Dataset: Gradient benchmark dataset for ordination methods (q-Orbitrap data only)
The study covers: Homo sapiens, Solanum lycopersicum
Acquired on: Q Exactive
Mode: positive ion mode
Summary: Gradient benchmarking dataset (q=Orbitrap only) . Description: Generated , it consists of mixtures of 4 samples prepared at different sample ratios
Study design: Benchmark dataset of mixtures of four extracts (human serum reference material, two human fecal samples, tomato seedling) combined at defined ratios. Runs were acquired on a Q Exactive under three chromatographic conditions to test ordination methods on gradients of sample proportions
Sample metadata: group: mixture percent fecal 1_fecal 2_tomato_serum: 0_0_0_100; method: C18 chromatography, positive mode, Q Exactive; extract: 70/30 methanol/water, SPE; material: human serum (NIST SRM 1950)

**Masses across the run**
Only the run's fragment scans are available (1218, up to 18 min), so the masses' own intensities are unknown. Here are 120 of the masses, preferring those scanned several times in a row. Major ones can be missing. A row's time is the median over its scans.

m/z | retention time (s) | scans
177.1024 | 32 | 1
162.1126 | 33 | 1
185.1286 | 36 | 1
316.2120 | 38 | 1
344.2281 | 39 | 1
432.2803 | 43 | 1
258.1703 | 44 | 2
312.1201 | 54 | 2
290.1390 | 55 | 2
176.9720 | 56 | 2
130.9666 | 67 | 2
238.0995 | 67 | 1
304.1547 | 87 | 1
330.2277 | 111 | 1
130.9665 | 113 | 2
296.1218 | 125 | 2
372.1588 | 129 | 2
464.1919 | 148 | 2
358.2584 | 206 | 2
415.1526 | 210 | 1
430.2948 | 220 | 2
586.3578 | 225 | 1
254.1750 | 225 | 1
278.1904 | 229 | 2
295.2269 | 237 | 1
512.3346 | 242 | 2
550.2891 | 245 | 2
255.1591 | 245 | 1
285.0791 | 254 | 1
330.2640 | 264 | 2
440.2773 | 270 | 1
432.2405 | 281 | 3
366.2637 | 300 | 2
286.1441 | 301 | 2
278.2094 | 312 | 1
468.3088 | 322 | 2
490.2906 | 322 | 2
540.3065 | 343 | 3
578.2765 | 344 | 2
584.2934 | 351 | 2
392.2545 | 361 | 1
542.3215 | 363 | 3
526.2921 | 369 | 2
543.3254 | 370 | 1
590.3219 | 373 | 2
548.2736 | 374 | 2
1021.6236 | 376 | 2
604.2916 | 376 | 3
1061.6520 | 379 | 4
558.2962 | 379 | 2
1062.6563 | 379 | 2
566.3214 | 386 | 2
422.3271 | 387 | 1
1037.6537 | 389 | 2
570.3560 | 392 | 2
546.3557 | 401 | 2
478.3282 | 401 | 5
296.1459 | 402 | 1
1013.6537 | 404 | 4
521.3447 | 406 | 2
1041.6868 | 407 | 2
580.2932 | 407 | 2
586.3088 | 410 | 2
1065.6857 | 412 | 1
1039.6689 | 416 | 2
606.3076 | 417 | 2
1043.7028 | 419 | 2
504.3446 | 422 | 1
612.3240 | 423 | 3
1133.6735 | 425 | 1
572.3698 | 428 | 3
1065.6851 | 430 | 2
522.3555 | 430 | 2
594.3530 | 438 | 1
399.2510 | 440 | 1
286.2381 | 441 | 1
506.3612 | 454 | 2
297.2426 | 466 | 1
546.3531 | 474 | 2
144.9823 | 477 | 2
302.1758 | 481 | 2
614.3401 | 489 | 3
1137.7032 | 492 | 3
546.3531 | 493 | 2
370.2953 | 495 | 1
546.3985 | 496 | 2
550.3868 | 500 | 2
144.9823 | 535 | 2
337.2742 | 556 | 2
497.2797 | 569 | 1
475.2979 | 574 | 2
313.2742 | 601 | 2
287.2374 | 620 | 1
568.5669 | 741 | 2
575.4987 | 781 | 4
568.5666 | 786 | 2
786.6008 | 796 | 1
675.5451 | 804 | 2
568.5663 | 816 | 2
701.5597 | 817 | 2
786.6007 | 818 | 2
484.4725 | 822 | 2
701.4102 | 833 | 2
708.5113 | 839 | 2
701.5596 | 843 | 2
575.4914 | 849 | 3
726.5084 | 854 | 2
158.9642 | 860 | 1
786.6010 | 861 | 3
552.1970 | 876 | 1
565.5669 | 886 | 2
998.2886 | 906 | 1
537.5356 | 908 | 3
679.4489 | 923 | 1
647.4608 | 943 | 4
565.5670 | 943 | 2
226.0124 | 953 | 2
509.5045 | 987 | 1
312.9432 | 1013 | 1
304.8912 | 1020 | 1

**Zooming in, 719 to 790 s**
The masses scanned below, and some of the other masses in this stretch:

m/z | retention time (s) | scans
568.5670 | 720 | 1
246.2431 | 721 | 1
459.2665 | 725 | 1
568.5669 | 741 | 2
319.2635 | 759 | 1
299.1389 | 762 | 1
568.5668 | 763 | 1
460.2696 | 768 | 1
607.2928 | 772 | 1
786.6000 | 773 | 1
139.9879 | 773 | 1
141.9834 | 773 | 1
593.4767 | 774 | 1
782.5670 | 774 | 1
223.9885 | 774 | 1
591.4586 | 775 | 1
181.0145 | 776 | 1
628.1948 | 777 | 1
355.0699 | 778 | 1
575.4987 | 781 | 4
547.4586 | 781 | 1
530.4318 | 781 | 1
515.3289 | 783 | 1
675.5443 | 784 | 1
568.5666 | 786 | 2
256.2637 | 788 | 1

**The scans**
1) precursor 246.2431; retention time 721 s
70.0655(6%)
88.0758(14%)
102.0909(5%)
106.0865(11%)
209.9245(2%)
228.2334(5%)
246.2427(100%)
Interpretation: Composition C14H32NO2+; not identified further.

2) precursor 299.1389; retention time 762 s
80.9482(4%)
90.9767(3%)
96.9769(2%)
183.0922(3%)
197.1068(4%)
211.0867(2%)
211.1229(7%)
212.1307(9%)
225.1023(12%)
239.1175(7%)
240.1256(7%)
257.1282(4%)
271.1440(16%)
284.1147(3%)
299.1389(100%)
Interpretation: Best formula C17H18N2O3 as [M+H]+; not identified further.
Peak assignments:
299.1389 C17H19N2O3+ precursor
284.1147 C16H16N2O3+•
271.1440 C16H19N2O2+ (CO lost)
257.1282 C15H17N2O2+ (C2H2O lost)
240.1256 C15H16N2O+•
239.1175 C15H15N2O+ (C2H4O2 lost)
225.1023 C14H13N2O+ (C3H6O2 lost)
212.1307 C14H16N2+•
211.1229 C14H15N2+ (C3H4O3 lost)
211.0867 C13H11N2O+ (C4H8O2 lost)
197.1068 C13H13N2+
183.0922 C12H11N2+

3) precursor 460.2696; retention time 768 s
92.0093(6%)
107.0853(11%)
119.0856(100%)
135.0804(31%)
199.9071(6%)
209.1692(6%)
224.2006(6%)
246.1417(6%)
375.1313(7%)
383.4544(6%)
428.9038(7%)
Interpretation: Candidate ion formulas, none certain: C26H38NO6+, score 0.60. Under C26H38NO6+: assigned ions: 224.2006 C14H26NO+, 135.0804 C9H11O+, 119.0856 C9H11+, 107.0853 C8H11+.

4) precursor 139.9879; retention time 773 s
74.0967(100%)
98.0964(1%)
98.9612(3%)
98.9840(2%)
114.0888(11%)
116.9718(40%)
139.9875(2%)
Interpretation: Likely inorganic or metal-containing ion. This scan alone may not settle the call.

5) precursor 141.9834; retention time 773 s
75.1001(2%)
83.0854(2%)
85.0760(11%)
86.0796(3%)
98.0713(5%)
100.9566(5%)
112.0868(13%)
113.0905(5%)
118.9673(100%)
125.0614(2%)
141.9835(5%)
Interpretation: Not annotated.

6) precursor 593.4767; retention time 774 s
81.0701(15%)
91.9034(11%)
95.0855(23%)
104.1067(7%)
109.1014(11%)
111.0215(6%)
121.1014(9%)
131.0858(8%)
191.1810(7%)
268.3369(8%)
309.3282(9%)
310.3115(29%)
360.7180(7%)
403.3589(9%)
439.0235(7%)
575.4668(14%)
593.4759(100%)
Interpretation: Losses from the precursor: H2O to 575.4668. Fragments with one fitting formula: 131.0858 C10H11+, 121.1014 C9H13+, 109.1014 C8H13+, 104.1067 C5H14NO+, 95.0855 C7H11+, 81.0701 C6H9+. Often a marker: 104.1067 (choline); isomers are possible.

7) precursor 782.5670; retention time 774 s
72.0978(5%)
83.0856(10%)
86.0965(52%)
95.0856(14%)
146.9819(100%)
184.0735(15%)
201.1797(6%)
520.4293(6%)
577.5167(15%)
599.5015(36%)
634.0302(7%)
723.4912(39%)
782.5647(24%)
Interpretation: Likely the lipid PC 34:1 (C42H82NO8P, [M+Na]+).
Peak assignments:
782.5647 C42H82NNaO8P+ precursor
723.4912 C39H73NaO8P+ (C3H9N lost)
577.5167 C35H70NaO4+
146.9819 C2H5NaO4P+
95.0856 C7H11+
86.0965 C5H12N+
83.0856 C6H11+

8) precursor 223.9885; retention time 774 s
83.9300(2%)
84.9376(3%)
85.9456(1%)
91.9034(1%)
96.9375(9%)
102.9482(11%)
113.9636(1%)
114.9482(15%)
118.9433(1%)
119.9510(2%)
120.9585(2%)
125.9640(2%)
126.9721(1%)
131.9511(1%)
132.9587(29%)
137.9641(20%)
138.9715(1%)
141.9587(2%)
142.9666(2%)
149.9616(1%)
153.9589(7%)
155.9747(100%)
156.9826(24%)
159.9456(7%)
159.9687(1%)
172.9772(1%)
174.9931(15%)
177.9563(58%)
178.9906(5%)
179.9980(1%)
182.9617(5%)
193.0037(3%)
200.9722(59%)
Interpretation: Likely inorganic or metal-containing ion.

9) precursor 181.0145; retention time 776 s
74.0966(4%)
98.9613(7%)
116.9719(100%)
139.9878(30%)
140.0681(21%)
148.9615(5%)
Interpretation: Likely inorganic or metal-containing ion.

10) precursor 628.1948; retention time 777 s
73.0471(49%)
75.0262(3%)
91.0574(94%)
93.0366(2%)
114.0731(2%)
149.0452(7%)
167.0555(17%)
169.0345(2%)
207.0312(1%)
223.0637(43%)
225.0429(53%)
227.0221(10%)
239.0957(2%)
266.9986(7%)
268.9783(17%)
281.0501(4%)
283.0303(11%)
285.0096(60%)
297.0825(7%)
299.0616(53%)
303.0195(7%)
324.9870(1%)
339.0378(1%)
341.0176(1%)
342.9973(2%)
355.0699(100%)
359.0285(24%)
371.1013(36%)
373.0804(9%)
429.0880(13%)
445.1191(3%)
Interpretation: Likely siloxane background ion.

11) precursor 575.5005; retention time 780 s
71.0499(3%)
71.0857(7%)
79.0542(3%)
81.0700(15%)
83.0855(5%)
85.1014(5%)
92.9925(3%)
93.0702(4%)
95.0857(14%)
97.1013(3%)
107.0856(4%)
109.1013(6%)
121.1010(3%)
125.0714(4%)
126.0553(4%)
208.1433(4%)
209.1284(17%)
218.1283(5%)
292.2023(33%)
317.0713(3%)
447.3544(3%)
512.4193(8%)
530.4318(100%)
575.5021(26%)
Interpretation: Fragments with one fitting formula: 109.1013 C8H13+, 95.0857 C7H11+, 83.0855 C6H11+, 81.0700 C6H9+, 71.0857 C5H11+.

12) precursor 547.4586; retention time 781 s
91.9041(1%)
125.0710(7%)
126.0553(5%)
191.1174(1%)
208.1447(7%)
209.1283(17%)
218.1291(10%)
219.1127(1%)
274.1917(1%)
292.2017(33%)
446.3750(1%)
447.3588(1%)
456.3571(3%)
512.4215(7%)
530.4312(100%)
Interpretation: Tentative composition C32H59N4O3+.
Peak assignments:
530.4312 C32H56N3O3+ (NH3 lost)
512.4215 C32H54N3O2+ (H2O + NH3 lost)
292.2017 C16H26N3O2+
218.1291 C12H16N3O+
209.1283 C11H17N2O2+
208.1447 C11H18N3O+
126.0553 C6H8NO2+
125.0710 C6H9N2O+

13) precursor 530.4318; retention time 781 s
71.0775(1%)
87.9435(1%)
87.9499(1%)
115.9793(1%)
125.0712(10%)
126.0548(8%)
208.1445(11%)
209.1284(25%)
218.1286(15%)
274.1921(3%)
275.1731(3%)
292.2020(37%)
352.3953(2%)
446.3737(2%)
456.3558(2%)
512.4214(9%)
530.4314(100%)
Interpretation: Tentative composition C32H56N3O3+. This ion alone may not settle the call.
Peak assignments:
530.4314 C32H56N3O3+ precursor
512.4214 C32H54N3O2+ (H2O lost)
446.3737 C27H48N3O2+ (C5H8O lost)
292.2020 C16H26N3O2+
274.1921 C16H24N3O+
218.1286 C12H16N3O+
209.1284 C11H17N2O2+
208.1445 C11H18N3O+
126.0548 C6H8NO2+
125.0712 C6H9N2O+

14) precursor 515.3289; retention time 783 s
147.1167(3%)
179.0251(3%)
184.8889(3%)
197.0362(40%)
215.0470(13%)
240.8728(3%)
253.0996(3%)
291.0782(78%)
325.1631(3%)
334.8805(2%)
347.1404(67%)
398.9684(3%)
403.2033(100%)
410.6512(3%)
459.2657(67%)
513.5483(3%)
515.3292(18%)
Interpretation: Likely formula C31H47O4P ([M+H]+, ion C31H48O4P+).
Peak assignments:
515.3292 C31H48O4P+ precursor
459.2657 C27H40O4P+ (C4H8 lost)
403.2033 C23H32O4P+
347.1404 C19H24O4P+
291.0782 C15H16O4P+
215.0470 C9H12O4P+
197.0362 C9H10O3P+

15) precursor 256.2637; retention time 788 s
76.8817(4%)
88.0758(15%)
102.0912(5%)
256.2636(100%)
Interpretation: Composition C16H34NO+; not identified further. Possibly formed in the source.
Peak assignments:
256.2636 C16H34NO+ precursor
102.0912 C5H12NO+
88.0758 C4H10NO+

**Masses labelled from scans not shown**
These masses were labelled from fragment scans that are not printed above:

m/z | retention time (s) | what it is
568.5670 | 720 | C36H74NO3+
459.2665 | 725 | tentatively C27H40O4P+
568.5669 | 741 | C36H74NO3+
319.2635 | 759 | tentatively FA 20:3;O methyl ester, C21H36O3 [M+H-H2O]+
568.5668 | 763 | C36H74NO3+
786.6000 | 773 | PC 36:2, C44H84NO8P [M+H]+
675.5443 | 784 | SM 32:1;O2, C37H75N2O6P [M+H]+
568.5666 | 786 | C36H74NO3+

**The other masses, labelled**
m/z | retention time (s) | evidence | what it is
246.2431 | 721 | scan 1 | C14H32NO2+
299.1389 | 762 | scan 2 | probably C17H18N2O3 [M+H]+
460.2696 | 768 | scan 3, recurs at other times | unassigned (perhaps background, or a peak's tail)
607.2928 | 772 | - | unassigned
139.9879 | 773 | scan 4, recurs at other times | probably an inorganic or metal-containing ion (perhaps background, or a peak's tail)
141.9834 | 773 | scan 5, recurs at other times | unassigned (perhaps background, or a peak's tail)
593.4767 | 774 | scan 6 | unassigned
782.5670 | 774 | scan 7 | likely PC 34:1, C42H82NO8P [M+Na]+
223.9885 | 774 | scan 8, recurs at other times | probably an inorganic or metal-containing ion (perhaps background, or a peak's tail)
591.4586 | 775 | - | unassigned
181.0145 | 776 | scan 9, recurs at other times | probably an inorganic or metal-containing ion (perhaps background, or a peak's tail)
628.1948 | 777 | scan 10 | probably a siloxane background ion
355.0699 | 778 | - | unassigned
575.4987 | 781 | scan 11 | unassigned
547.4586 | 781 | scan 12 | tentatively C32H59N4O3+
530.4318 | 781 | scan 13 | tentatively C32H56N3O3+
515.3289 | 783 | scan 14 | probably C31H47O4P [M+H]+
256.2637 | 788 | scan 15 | C16H34NO+